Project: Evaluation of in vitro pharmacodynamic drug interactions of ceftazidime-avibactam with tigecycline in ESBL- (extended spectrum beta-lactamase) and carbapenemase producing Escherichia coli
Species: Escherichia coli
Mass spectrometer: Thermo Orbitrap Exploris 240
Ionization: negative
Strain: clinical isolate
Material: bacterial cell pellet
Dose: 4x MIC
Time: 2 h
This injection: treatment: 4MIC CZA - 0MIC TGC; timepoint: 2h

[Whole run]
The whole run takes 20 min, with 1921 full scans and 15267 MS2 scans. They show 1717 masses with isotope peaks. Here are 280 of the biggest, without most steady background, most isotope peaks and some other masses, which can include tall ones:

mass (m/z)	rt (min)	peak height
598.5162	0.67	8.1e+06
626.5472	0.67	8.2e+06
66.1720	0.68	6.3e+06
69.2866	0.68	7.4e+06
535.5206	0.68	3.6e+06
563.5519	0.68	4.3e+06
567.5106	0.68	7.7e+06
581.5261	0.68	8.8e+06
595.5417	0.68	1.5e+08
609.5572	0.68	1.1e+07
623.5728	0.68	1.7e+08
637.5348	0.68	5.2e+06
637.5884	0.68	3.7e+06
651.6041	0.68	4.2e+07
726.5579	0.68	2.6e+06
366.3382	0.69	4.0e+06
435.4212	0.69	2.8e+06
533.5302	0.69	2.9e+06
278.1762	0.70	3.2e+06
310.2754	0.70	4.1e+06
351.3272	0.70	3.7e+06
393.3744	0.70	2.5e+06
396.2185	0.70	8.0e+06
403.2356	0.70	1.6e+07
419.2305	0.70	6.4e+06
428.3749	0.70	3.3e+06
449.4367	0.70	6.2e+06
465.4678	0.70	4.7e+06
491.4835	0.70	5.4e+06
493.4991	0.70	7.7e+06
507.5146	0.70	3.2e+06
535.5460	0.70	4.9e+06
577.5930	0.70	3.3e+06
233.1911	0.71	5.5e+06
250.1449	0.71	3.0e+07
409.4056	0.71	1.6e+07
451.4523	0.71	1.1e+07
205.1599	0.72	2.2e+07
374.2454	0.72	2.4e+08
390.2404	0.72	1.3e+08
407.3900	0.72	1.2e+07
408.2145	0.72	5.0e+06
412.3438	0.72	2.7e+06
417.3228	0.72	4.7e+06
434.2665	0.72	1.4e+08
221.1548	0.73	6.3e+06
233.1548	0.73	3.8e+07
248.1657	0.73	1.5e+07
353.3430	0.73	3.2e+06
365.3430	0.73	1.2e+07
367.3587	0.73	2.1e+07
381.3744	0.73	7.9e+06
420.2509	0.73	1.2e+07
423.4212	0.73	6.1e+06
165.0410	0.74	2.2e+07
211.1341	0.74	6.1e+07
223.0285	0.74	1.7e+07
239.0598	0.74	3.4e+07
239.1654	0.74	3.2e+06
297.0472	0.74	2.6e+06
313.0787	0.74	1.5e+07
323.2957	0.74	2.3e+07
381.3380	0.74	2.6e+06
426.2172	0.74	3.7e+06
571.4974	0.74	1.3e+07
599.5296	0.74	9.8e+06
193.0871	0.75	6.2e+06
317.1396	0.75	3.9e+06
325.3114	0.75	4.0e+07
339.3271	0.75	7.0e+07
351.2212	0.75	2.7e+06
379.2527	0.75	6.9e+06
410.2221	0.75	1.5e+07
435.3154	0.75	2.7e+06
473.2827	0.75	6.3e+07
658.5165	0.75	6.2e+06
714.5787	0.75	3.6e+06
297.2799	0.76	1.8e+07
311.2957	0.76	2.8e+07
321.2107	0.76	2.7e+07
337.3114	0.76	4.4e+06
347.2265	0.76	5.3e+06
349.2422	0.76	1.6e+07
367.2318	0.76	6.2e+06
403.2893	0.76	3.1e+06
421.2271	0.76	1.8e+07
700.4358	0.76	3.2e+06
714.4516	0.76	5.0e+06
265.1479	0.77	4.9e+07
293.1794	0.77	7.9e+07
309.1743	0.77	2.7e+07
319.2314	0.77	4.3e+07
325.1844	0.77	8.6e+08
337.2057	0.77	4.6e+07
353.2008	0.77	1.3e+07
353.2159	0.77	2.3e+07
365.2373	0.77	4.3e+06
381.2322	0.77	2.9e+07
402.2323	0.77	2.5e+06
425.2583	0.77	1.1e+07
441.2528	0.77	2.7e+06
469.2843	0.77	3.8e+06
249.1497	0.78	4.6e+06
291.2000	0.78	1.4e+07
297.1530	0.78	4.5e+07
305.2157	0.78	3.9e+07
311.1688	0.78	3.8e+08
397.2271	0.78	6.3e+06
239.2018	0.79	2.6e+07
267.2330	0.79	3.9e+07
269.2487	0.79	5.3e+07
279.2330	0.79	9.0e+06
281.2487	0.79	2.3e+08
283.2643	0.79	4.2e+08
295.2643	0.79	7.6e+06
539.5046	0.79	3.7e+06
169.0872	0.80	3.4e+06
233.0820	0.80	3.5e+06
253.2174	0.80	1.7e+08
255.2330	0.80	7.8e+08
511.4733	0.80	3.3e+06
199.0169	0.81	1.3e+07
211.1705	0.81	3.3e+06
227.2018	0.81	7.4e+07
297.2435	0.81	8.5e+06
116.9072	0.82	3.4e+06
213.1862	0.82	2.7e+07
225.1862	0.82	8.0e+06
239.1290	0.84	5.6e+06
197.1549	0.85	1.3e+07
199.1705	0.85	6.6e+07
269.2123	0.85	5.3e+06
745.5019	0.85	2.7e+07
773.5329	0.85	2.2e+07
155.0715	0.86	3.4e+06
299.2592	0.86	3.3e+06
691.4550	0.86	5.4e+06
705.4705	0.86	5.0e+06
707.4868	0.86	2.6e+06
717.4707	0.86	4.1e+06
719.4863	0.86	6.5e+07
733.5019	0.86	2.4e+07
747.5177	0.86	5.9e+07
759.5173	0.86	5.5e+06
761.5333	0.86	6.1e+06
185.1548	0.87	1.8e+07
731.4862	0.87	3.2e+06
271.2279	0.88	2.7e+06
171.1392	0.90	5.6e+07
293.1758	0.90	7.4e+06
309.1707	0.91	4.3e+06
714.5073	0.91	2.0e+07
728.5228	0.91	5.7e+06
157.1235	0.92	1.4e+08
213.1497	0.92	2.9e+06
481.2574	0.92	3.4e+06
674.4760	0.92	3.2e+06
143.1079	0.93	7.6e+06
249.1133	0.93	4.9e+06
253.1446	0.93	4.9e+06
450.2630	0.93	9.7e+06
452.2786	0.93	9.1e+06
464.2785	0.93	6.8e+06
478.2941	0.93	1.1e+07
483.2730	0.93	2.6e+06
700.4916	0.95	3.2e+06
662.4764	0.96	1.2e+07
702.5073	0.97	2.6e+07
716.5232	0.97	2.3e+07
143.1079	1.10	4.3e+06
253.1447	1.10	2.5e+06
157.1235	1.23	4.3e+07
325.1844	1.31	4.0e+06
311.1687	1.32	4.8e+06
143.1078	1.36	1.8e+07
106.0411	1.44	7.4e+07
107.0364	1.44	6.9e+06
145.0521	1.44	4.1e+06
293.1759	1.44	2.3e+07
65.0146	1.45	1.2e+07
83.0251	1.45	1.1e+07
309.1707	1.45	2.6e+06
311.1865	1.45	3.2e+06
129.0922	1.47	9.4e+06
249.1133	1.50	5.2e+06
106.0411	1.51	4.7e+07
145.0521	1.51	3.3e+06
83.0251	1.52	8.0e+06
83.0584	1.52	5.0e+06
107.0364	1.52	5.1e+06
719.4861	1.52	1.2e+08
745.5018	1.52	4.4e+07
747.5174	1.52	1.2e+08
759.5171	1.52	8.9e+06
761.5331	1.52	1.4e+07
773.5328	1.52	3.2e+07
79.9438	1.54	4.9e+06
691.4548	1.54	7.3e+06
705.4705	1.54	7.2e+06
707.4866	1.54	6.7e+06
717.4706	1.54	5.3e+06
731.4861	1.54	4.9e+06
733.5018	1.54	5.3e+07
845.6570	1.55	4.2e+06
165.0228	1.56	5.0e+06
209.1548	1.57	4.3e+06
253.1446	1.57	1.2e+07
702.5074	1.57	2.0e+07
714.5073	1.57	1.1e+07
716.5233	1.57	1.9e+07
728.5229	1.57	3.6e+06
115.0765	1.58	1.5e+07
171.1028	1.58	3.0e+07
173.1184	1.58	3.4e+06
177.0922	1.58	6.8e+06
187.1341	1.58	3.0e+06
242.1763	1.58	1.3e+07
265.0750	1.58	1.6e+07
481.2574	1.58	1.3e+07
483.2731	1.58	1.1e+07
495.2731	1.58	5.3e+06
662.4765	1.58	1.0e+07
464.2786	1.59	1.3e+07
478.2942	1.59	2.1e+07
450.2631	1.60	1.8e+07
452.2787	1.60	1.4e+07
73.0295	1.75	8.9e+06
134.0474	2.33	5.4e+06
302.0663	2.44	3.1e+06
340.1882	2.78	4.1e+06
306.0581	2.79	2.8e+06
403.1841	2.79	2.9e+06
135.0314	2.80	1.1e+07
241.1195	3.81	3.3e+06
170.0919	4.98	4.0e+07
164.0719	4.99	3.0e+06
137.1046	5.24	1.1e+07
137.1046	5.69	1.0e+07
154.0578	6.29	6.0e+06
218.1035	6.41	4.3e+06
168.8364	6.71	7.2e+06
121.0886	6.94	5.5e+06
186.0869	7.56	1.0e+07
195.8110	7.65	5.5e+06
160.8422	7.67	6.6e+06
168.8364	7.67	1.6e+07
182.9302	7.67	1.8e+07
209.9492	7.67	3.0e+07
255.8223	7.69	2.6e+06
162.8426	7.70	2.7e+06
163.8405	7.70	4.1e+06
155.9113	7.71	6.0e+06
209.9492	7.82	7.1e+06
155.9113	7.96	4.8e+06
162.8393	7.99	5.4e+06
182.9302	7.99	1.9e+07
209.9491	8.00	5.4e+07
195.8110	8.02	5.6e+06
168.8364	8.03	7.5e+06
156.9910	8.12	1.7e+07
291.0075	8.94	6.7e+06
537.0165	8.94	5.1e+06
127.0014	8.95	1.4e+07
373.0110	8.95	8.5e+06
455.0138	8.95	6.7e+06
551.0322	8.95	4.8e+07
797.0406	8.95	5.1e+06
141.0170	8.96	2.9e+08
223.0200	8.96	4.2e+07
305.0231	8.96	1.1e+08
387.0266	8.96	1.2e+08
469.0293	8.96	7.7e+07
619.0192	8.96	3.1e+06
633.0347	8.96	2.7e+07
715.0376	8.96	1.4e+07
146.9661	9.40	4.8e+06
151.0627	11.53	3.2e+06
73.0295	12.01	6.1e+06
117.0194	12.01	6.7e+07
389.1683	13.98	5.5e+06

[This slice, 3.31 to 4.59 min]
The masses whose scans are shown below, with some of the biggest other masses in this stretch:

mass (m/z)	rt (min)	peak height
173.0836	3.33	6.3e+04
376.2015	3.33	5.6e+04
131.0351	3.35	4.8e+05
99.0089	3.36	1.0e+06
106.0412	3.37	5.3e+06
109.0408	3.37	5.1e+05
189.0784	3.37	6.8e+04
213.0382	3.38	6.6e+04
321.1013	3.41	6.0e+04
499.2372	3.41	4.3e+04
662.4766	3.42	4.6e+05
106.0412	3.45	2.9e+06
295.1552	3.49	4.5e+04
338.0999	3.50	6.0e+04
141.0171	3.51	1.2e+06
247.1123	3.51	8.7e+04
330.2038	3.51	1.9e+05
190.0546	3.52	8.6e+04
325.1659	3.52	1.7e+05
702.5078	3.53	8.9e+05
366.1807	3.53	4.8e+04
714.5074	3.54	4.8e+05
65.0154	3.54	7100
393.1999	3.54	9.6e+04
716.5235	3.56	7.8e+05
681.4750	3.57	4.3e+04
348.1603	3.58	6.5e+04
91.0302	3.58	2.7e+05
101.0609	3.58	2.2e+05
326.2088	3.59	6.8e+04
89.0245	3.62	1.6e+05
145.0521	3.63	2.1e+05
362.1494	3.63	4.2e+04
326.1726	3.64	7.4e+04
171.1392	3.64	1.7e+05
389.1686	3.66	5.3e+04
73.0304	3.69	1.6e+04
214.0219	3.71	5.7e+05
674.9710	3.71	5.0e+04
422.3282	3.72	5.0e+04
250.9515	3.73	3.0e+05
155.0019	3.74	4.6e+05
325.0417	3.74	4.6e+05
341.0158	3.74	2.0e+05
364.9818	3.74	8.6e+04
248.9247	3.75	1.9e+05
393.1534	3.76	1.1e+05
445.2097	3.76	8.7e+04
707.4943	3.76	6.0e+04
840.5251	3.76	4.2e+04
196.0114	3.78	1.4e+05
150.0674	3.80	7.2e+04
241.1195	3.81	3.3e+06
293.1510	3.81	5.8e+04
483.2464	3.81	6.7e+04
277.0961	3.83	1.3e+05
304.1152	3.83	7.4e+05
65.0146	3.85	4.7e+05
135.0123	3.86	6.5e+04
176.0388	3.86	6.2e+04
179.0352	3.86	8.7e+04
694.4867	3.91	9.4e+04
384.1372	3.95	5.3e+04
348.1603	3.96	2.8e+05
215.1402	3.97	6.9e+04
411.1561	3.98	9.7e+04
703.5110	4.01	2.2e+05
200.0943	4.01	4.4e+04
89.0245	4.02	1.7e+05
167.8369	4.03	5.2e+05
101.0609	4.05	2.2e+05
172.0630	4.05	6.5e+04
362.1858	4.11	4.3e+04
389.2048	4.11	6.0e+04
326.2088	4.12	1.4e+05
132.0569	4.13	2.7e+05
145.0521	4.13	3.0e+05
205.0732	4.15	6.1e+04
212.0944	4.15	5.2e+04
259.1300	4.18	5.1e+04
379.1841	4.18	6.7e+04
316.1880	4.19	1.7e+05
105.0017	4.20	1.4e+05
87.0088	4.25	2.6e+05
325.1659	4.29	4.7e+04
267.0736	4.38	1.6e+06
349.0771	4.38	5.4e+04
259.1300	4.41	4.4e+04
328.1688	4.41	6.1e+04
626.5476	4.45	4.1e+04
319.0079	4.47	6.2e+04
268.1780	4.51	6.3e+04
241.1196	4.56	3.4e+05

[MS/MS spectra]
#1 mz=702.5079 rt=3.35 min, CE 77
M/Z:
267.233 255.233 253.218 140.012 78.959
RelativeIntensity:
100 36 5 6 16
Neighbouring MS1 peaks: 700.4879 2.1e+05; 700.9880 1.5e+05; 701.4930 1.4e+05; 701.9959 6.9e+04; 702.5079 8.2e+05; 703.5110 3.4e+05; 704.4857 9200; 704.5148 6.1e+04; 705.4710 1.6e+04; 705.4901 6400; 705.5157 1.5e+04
PE 16:0_17:1, C38H74NO8P, [M-H]-; phosphatidylethanolamine by its class-specific fragments. Double-bond positions are not determined.
Peaks:
- 78.959 O3P-
- 140.012 C2H7NO4P-
- 253.218 C16H29O2-
- 255.233 C16H31O2-
- 267.233 C17H31O2-

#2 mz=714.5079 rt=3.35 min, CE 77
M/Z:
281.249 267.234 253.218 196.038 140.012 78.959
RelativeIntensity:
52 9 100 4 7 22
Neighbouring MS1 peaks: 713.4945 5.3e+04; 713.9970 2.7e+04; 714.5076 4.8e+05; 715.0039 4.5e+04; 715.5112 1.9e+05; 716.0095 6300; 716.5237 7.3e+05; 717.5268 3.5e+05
Fragments are those of a phosphatidylethanolamine. Mass fits PE 16:1_18:1, C39H74NO8P, as [M-H]-. Chain lengths come from the fragments; sn-positions and double-bond positions are open.
Peaks:
- 78.959 O3P-
- 140.012 C2H7NO4P-
- 196.038 C5H11NO5P-
- 253.218 C16H29O2-
- 267.234 C17H31O2-
- 281.249 C18H33O2-

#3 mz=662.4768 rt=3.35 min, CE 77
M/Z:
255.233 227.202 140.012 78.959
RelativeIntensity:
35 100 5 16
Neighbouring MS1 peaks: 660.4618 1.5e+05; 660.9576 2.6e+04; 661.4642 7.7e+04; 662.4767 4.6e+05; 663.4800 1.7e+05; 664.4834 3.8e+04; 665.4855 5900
phosphatidylethanolamine; PE 14:0_16:0; C35H70NO8P; [M-H]-.
Peaks:
- 78.959 O3P-
- 140.012 C2H7NO4P-
- 227.202 C14H27O2-
- 255.233 C16H31O2-

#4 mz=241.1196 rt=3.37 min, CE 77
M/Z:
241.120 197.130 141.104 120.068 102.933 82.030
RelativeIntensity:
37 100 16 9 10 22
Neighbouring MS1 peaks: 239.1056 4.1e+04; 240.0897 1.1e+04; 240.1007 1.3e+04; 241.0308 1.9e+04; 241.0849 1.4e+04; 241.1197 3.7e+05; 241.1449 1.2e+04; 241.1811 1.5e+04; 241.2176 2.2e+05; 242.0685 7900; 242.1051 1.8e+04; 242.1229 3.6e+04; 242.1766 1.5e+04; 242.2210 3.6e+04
C11H17N2O4-; most likely C11H18N2O4 as [M-H]-. No structure assigned. Confidence 0.97. Likely class: Carboxylic acids and derivatives.
Candidates for C11H18N2O4 [M-H]-, with the chance of each:
- 41% Pyroglutamylleucine, CC(C)CC(NC(=O)C1CCC(=O)N1)C(=O)O
- 28% PyroglutamylIsoleucine, CCC(C)C(NC(=O)C1CCC(=O)N1)C(=O)O
- 5% 2-[(5-oxopyrrolidine-2-carbonyl)amino]hexanoic acid, CCCCC(NC(=O)C1CCC(=O)N1)C(=O)O
- 26% other
Peaks:
- 82.030 C4H4NO-
- 141.104 C7H13N2O-
- 197.130 C10H17N2O2- loss of CO2
- 241.120 precursor

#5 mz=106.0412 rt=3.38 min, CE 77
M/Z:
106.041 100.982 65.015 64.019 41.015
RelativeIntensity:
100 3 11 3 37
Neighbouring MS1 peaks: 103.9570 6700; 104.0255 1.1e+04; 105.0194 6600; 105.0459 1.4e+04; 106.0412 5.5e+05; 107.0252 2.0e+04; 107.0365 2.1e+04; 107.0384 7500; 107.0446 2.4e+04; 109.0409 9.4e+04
C5H4N3-; most likely C5H5N3 as [M-H]-. No structure assigned. Confidence 0.90.
Candidates for C5H5N3 [M-H]-, with the chance of each:
- 11% 5-ethynyl-1H-imidazol-2-amine, C#Cc1cnc(N)[nH]1
- 4% CC(CC#N)=NC#N (in silico)
- 85% other
Peaks:
- 64.019 C4H2N- loss of CH2N2
- 65.015 C3HN2- loss of C2H3N
- 106.041 precursor

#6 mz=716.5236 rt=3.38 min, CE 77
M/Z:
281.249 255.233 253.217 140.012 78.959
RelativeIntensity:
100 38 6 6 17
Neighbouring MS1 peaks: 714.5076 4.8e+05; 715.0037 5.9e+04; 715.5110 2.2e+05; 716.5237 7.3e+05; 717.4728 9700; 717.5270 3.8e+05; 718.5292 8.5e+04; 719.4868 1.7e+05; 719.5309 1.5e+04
The fragments point to phosphatidylethanolamine: PE 16:0_18:1, C39H76NO8P, [M-H]-. Double-bond positions are not determined.
Peaks:
- 78.959 O3P-
- 140.012 C2H7NO4P-
- 253.217 C16H29O2-
- 255.233 C16H31O2-
- 281.249 C18H33O2-

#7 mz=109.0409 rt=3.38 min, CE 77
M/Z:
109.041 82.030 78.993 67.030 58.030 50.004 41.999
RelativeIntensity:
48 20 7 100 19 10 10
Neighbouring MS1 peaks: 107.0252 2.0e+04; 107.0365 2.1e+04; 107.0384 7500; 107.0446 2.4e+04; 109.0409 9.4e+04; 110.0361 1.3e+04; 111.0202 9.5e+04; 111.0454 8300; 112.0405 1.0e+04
C5H5N2O-; most likely C5H6N2O as [M-H]-. No structure assigned. Confidence 0.99.
Candidates for C5H6N2O [M-H]-, with the chance of each:
- 36% N-[(Z)-2-cyanoethenyl]acetamide, CC(=O)NC=CC#N
- 12% N-(1-cyanoethenyl)acetamide, C=C(C#N)NC(C)=O
- 4% 1-Acetylimidazole, CC(=O)n1ccnc1
- 48% other
Peaks:
- 41.999 CNO- loss of C4H5N
- 50.004 C3N- loss of C2H5NO
- 67.030 C3H3N2- loss of C2H2O
- 82.030 C4H4NO- loss of HCN
- 109.041 precursor

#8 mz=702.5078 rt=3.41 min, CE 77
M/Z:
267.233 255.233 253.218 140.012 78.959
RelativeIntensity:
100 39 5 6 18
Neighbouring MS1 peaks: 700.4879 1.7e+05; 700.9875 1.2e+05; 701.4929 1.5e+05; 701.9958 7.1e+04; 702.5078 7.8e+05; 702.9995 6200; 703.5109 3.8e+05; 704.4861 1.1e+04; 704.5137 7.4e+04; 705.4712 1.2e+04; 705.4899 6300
PE 16:0_17:1, C38H74NO8P, [M-H]-; phosphatidylethanolamine by its class-specific fragments.
Peaks:
- 78.959 O3P-
- 140.012 C2H7NO4P-
- 253.218 C16H29O2-
- 255.233 C16H31O2-
- 267.233 C17H31O2-

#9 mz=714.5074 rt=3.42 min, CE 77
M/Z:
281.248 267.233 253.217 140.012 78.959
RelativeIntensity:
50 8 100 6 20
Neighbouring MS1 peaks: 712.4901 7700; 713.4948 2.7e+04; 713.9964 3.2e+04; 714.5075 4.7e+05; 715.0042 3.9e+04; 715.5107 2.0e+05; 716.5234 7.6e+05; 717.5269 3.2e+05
Level 3: PE 16:1_18:1 | C39H74NO8P | [M-H]-.
Peaks:
- 78.959 O3P-
- 140.012 C2H7NO4P-
- 253.217 C16H29O2-
- 267.233 C17H31O2-
- 281.248 C18H33O2-

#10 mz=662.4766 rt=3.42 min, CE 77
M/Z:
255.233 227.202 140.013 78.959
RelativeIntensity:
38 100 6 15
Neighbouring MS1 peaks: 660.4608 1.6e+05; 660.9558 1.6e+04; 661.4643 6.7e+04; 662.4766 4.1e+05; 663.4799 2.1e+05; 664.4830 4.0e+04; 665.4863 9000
The fragments point to phosphatidylethanolamine: PE 14:0_16:0, C35H70NO8P, [M-H]-. The spectrum gives chain length, not branching or attachment site.
Peaks:
- 78.959 O3P-
- 140.013 C2H7NO4P-
- 227.202 C14H27O2-
- 255.233 C16H31O2-

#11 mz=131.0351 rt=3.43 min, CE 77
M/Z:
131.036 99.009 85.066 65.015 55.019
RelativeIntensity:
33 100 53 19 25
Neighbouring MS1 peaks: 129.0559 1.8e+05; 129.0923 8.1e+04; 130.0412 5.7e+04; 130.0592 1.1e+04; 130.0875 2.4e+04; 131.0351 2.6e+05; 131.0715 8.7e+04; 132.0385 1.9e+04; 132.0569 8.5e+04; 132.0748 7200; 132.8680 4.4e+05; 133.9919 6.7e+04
The ion is C5H7O4-. Confidence 1.00.
Peaks:
- 55.019 C3H3O- loss of C2H4O3
- 99.009 C4H3O3- loss of CH4O
- 131.036 precursor

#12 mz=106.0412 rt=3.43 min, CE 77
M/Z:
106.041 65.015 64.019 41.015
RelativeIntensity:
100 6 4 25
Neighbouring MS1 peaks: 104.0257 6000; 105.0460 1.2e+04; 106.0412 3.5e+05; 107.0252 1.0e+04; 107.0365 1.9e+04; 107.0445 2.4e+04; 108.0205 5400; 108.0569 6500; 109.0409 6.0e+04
C5H4N3-; most likely C5H5N3 as [M-H]-. No structure assigned. Confidence 0.90.
Candidates for C5H5N3 [M-H]-, with the chance of each:
- 11% 5-ethynyl-1H-imidazol-2-amine, C#Cc1cnc(N)[nH]1
- 4% CC(CC#N)=NC#N (in silico)
- 85% other
Peaks:
- 64.019 C4H2N- loss of CH2N2
- 65.015 C3HN2- loss of C2H3N
- 106.041 precursor

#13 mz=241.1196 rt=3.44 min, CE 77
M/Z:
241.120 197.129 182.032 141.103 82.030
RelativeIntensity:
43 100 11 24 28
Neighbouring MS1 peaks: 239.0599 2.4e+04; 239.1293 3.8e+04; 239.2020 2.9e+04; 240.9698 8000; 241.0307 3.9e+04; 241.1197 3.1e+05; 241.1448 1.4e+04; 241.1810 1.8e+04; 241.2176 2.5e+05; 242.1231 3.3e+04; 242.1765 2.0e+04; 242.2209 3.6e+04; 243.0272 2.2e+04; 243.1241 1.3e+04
C11H17N2O4-; most likely C11H18N2O4 as [M-H]-. No structure assigned. Confidence 0.98. Likely class: Carboxylic acids and derivatives.
Candidates for C11H18N2O4 [M-H]-, with the chance of each:
- 41% Pyroglutamylleucine, CC(C)CC(NC(=O)C1CCC(=O)N1)C(=O)O
- 28% PyroglutamylIsoleucine, CCC(C)C(NC(=O)C1CCC(=O)N1)C(=O)O
- 5% 2-[(5-oxopyrrolidine-2-carbonyl)amino]hexanoic acid, CCCCC(NC(=O)C1CCC(=O)N1)C(=O)O
- 26% other
Peaks:
- 82.030 C4H4NO-
- 141.103 C7H13N2O-
- 197.129 C10H17N2O2- loss of CO2
- 241.120 precursor

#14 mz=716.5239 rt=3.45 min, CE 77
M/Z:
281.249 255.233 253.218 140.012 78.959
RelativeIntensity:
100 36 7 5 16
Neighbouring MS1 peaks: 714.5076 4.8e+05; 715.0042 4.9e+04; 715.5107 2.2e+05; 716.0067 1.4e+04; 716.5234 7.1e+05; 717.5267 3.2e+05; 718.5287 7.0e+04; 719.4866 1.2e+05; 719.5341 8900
phosphatidylethanolamine; PE 16:0_18:1; C39H76NO8P; [M-H]-. Chain lengths come from the fragments; sn-positions and double-bond positions are open.
Peaks:
- 78.959 O3P-
- 140.012 C2H7NO4P-
- 253.218 C16H29O2-
- 255.233 C16H31O2-
- 281.249 C18H33O2-

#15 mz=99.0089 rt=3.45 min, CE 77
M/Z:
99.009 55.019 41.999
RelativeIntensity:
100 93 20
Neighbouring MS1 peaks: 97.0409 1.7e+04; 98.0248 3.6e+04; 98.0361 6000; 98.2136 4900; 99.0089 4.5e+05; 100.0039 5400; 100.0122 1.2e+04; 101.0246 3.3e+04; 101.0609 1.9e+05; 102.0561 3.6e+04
C4H3O3-; most likely C4H4O3 as [M-H]-. No structure assigned. Confidence 0.99.
Candidates for C4H4O3 [M-H]-, with the chance of each:
- 33% Succinic anhydride, O=C1CCC(=O)O1
- 5% 4-oxobut-3-enoic acid, O=C=CCC(=O)O
- 4% 3-methyloxirene-2-carboxylic acid, CC1=C(C(=O)O)O1
- 4% 2H-oxete-3-carboxylic acid, O=C(O)C1=COC1
- 54% other
Peaks:
- 55.019 C3H3O- loss of CO2
- 99.009 precursor

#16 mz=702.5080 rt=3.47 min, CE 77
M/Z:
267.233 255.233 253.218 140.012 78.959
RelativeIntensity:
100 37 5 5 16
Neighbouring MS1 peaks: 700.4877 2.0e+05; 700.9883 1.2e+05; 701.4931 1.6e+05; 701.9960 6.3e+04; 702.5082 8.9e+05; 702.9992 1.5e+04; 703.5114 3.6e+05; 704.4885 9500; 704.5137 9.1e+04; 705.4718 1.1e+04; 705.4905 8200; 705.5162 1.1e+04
PE 16:0_17:1, C38H74NO8P, [M-H]-; phosphatidylethanolamine by its class-specific fragments.
Peaks:
- 78.959 O3P-
- 140.012 C2H7NO4P-
- 253.218 C16H29O2-
- 255.233 C16H31O2-
- 267.233 C17H31O2-

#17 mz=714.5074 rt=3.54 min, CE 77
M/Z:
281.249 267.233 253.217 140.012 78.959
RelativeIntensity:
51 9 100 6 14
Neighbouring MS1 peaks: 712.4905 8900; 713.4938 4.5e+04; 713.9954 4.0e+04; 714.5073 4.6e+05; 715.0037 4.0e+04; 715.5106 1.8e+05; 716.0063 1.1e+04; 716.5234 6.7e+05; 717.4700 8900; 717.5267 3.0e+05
The fragments point to phosphatidylethanolamine: PE 16:1_18:1, C39H74NO8P, [M-H]-.
Peaks:
- 78.959 O3P-
- 140.012 C2H7NO4P-
- 253.217 C16H29O2-
- 267.233 C17H31O2-
- 281.249 C18H33O2-

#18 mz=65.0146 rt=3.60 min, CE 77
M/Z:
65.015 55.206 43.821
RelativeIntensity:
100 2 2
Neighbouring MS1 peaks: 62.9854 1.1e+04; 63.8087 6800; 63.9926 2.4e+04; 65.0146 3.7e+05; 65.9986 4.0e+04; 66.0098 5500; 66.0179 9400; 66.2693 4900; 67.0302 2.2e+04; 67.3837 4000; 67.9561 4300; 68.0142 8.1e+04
Tentative composition C3HN2-. This scan alone may not settle the call.

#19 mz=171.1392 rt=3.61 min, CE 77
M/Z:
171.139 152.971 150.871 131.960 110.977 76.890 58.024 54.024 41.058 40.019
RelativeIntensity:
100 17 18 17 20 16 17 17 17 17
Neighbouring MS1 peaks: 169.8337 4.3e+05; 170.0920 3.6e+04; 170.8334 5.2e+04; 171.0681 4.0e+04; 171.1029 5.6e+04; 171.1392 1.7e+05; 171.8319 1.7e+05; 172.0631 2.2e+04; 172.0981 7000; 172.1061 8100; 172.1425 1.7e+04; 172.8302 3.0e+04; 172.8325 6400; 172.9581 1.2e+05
Tentative composition C10H19O2-. Much of the strong signal is not assigned to this ion.

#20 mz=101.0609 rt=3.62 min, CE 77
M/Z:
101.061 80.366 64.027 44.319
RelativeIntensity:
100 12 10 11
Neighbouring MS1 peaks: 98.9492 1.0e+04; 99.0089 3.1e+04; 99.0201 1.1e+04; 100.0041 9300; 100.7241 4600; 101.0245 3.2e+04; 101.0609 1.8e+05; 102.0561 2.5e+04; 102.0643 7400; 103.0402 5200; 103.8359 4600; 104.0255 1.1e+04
Tentative composition C5H9O2-. This scan alone may not settle the call.

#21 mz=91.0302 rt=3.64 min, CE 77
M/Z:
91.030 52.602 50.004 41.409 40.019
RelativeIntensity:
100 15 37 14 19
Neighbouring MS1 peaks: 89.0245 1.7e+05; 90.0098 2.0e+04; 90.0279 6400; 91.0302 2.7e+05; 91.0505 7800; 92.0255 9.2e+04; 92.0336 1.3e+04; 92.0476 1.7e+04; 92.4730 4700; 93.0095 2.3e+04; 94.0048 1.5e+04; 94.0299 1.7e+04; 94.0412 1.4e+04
The ion is C5H3N2-. This scan alone may not settle the call.

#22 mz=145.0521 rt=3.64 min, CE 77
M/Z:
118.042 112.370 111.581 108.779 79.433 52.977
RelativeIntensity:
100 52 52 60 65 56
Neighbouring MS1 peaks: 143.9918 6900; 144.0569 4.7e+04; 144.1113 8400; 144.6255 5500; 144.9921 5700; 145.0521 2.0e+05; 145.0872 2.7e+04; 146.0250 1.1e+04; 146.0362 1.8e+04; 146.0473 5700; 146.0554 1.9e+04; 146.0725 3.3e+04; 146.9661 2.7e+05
The ion is C7H5N4-. This scan alone may not settle the call. Much of the strong signal is not assigned to this ion.

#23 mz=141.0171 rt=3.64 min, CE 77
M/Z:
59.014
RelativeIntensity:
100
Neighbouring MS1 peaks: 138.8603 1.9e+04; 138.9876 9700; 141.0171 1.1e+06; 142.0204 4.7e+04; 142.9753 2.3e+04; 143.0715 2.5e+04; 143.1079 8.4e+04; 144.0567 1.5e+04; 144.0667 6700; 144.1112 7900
Reads as salt cluster ion (C4H6O4Na-). This scan alone may not settle the call. Confidence 0.95.

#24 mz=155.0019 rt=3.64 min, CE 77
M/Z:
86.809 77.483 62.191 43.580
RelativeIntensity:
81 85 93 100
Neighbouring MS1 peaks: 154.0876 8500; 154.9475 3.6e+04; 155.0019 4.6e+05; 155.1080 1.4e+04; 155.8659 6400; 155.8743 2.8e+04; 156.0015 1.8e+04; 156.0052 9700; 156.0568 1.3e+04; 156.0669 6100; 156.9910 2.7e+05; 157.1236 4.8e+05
Tentative composition C3H7O5S-. This scan alone may not settle the call. Much of the strong signal is not assigned to this ion.

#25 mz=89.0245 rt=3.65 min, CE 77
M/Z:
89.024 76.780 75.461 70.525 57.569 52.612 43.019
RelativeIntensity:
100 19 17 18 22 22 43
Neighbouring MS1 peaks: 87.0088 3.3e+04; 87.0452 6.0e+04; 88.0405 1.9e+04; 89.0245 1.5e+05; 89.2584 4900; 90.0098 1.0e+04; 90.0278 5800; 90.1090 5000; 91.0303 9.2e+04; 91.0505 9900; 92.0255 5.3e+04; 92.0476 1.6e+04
The ion is C3H5O3-. This scan alone may not settle the call.

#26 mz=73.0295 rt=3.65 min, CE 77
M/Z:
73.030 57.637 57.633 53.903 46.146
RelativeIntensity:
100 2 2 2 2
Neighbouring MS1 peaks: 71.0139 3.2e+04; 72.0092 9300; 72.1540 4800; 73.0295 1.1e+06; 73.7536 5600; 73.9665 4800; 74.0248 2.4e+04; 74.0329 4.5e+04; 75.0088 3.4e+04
Tentative composition C3H5O2-. This scan alone may not settle the call.

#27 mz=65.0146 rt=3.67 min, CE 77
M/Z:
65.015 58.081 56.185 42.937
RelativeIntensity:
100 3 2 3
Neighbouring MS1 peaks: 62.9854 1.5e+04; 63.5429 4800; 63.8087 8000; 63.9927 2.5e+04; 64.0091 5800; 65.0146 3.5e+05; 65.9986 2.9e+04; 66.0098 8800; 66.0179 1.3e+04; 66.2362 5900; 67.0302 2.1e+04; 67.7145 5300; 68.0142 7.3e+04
The ion is C3HN2-. This ion alone may not settle the call.

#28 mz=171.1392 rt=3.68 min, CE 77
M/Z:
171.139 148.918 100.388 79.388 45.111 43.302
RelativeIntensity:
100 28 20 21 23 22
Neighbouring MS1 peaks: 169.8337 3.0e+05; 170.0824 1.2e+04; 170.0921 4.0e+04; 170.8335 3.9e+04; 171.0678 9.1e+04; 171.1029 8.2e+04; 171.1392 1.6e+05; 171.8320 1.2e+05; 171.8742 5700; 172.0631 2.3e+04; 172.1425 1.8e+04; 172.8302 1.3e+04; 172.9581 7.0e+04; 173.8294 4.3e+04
The ion is C10H19O2-. This scan alone may not settle the call. The spectrum may be mixed.

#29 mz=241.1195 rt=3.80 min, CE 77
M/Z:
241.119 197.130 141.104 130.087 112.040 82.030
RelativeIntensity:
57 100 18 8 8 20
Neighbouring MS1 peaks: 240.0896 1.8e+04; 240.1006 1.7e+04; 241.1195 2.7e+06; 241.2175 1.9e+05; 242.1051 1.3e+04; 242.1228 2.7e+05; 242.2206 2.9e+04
C11H17N2O4-; most likely C11H18N2O4 as [M-H]-. No structure assigned. Confidence 1.00. Likely class: Carboxylic acids and derivatives.
Candidates for C11H18N2O4 [M-H]-, with the chance of each:
- 41% Pyroglutamylleucine, CC(C)CC(NC(=O)C1CCC(=O)N1)C(=O)O
- 28% PyroglutamylIsoleucine, CCC(C)C(NC(=O)C1CCC(=O)N1)C(=O)O
- 5% 2-[(5-oxopyrrolidine-2-carbonyl)amino]hexanoic acid, CCCCC(NC(=O)C1CCC(=O)N1)C(=O)O
- 26% other
Peaks:
- 82.030 C4H4NO-
- 112.040 C5H6NO2-
- 130.087 C6H12NO2-
- 141.104 C7H13N2O-
- 197.130 C10H17N2O2- loss of CO2
- 241.119 precursor

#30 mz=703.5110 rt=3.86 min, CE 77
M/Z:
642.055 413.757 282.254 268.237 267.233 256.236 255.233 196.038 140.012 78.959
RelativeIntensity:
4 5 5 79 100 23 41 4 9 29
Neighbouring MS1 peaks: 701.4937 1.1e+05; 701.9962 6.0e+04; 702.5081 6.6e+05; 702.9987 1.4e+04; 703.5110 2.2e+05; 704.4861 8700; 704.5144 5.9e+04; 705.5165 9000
[M-H]- of PE 33:1, C38H74NO8P. What was isolated is the M+1 isotope of that ion. Confidence 0.91.

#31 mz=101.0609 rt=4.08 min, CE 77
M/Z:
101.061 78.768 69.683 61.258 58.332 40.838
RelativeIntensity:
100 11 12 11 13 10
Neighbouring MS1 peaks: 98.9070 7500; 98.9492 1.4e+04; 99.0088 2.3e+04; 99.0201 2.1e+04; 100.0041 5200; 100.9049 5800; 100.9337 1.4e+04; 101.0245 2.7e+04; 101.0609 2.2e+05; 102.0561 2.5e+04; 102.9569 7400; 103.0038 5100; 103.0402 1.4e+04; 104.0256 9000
The ion is C5H9O2-. This scan alone may not settle the call.

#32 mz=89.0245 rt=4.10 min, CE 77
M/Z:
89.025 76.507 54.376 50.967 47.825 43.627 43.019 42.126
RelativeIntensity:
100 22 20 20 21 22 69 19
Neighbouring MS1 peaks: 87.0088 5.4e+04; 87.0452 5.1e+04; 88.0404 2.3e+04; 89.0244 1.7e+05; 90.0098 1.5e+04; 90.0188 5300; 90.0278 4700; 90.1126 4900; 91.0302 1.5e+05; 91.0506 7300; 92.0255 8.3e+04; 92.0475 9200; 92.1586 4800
The ion is C3H5O3-. This scan alone may not settle the call.

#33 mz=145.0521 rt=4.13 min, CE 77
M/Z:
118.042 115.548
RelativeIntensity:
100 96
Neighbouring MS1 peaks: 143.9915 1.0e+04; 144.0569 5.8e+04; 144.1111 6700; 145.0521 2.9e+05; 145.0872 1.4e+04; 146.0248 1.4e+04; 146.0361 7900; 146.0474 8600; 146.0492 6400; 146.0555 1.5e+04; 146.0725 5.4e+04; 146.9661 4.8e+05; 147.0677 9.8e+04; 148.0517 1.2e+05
C7H5N4-; most likely C7H6N4 as [M-H]-. No structure assigned. This scan alone may not settle the call. Confidence 0.86.
Peaks:
- 118.042 C6H4N3- loss of HCN

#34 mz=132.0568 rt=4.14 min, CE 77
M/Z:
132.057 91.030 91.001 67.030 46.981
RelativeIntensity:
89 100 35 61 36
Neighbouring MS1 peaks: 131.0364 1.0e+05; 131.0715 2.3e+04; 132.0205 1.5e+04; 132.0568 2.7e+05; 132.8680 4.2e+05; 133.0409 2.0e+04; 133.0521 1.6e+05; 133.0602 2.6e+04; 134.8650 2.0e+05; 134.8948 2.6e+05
C7H6N3-; most likely C7H7N3 as [M-H]-. No structure assigned. Confidence 0.87.
Candidates for C7H7N3 [M-H]-, with the chance of each:
- 19% 3-(cyanomethyl)pentanedinitrile, N#CCC(CC#N)CC#N
- 8% imidazo[1,2-a]pyridin-5-amine, Nc1cccc2nccn12
- 6% 1H-pyrrolo[1,2-a][1,3,5]triazepine, C1=Cn2cccc2NC=N1
- 5% 1-(1H-pyrrol-2-yl)imidazole, c1c[nH]c(-n2ccnc2)c1
- 3% 2-(1H-pyrrol-2-yl)-1H-imidazole, c1c[nH]c(-c2ncc[nH]2)c1
- 59% other
Peaks:
- 67.030 C3H3N2- loss of C4H3N
- 91.030 C5H3N2- loss of C2H3N
- 132.057 precursor

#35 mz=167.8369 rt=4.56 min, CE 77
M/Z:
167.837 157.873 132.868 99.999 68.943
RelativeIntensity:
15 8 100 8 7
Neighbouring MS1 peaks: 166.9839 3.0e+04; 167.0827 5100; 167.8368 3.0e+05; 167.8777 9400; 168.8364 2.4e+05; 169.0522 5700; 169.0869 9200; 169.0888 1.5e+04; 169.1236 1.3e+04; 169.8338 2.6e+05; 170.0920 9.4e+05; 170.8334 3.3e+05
Reads as inorganic or metal-containing ion. Confidence 0.65.

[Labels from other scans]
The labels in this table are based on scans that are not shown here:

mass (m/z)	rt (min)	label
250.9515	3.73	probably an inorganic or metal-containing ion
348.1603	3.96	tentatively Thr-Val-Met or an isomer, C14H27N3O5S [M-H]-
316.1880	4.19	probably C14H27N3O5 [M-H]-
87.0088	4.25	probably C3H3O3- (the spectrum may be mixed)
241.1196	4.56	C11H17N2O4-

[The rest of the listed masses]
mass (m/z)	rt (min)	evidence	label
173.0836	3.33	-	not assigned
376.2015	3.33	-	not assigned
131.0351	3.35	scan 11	C5H7O4-
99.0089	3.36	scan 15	probably C4H4O3 [M-H]-
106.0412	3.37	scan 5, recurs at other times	probably C5H5N3 [M-H]- (perhaps background, or a peak's tail)
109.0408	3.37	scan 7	probably C5H6N2O [M-H]-
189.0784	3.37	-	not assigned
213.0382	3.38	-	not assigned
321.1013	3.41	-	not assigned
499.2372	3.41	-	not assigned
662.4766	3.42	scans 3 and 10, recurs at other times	PE 14:0_16:0, C35H70NO8P [M-H]- (perhaps background, or a peak's tail)
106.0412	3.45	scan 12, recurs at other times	probably C5H5N3 [M-H]- (perhaps background, or a peak's tail)
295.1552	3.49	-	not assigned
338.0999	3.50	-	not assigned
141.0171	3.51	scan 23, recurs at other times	probably a salt cluster ion (perhaps background, or a peak's tail)
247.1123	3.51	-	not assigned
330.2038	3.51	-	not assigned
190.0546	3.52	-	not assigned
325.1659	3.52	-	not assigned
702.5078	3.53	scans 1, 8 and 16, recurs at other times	PE 16:0_17:1, C38H74NO8P [M-H]- (perhaps background, or a peak's tail)
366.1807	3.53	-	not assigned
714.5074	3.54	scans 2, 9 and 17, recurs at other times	PE 16:1_18:1, C39H74NO8P [M-H]- (perhaps background, or a peak's tail)
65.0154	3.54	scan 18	tentatively C3HN2-
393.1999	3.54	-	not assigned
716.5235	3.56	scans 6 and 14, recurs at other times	PE 16:0_18:1, C39H76NO8P [M-H]- (perhaps background, or a peak's tail)
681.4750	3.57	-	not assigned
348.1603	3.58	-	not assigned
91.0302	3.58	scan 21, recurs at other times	probably C5H3N2- (perhaps background, or a peak's tail)
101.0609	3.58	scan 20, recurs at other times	tentatively C5H9O2- (perhaps background, or a peak's tail)
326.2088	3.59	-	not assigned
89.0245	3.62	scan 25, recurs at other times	probably C3H5O3- (perhaps background, or a peak's tail)
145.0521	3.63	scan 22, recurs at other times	probably C7H5N4- (the spectrum may be mixed) (perhaps background, or a peak's tail)
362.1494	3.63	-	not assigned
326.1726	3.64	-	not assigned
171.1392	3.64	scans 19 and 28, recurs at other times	tentatively C10H19O2- (the spectrum may be mixed) (perhaps background, or a peak's tail)
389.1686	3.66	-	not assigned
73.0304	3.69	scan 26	tentatively C3H5O2-
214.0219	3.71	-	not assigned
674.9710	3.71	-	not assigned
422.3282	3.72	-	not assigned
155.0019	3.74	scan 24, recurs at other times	tentatively C3H7O5S- (the spectrum may be mixed) (perhaps background, or a peak's tail)
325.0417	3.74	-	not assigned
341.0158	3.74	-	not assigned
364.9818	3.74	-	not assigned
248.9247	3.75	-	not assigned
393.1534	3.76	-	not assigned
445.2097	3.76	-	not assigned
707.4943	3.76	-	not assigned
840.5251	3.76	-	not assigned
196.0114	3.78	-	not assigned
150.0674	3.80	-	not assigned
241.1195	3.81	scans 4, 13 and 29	probably C11H18N2O4 [M-H]-
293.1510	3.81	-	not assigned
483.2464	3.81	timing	probably [2M-H]- of the molecule that gives 241.1195 (C11H18N2O4)
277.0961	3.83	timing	probably [M+Cl]- of the molecule that gives 241.1195 (C11H18N2O4)
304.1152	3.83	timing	probably [M+NO3]- of the molecule that gives 241.1195 (C11H18N2O4)
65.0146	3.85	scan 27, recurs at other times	probably C3HN2- (perhaps background, or a peak's tail)
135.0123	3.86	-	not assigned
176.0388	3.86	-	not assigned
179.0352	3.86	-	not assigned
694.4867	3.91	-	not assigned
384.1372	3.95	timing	probably [M+Cl]- of the molecule that gives 348.1603 (tentatively Thr-Val-Met or an isomer)
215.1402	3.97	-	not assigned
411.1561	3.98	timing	probably [M+NO3]- of the molecule that gives 348.1603 (tentatively Thr-Val-Met or an isomer)
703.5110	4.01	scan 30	perhaps an isotope peak of C38H73NO8P-
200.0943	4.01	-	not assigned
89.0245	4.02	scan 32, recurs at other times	probably C3H5O3- (perhaps background, or a peak's tail)
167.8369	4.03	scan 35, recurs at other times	probably an inorganic or metal-containing ion (perhaps background, or a peak's tail)
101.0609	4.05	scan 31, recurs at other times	probably C5H9O2- (perhaps background, or a peak's tail)
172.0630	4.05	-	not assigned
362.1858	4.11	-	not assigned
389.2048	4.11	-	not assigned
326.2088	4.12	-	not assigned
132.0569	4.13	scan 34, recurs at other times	probably C7H7N3 [M-H]- (perhaps background, or a peak's tail)
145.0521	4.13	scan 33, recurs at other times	probably C7H6N4 [M-H]- (perhaps background, or a peak's tail)
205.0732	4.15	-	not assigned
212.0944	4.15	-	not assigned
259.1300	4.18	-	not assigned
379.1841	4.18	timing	probably [M+NO3]- of the molecule that gives 316.1880 (C14H27N3O5)
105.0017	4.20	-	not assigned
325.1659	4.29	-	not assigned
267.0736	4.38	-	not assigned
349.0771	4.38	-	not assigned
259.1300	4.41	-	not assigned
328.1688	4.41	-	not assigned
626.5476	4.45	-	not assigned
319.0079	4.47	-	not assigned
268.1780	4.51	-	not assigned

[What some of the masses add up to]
- At 3.81 min, 4 masses probably come from one molecule, C11H18N2O4: 241.1195 [M-H]-, 277.0961 [M+Cl]-, 304.1152 [M+NO3]- and 483.2464 [2M-H]-.
- At 3.96 min, 3 masses probably come from one molecule, tentatively Thr-Val-Met or an isomer (C14H27N3O5S): 348.1603 [M-H]-, 384.1372 [M+Cl]- and 411.1561 [M+NO3]-.
- At 4.19 min, 2 masses probably come from one molecule, C14H27N3O5: 316.1880 [M-H]- and 379.1841 [M+NO3]-.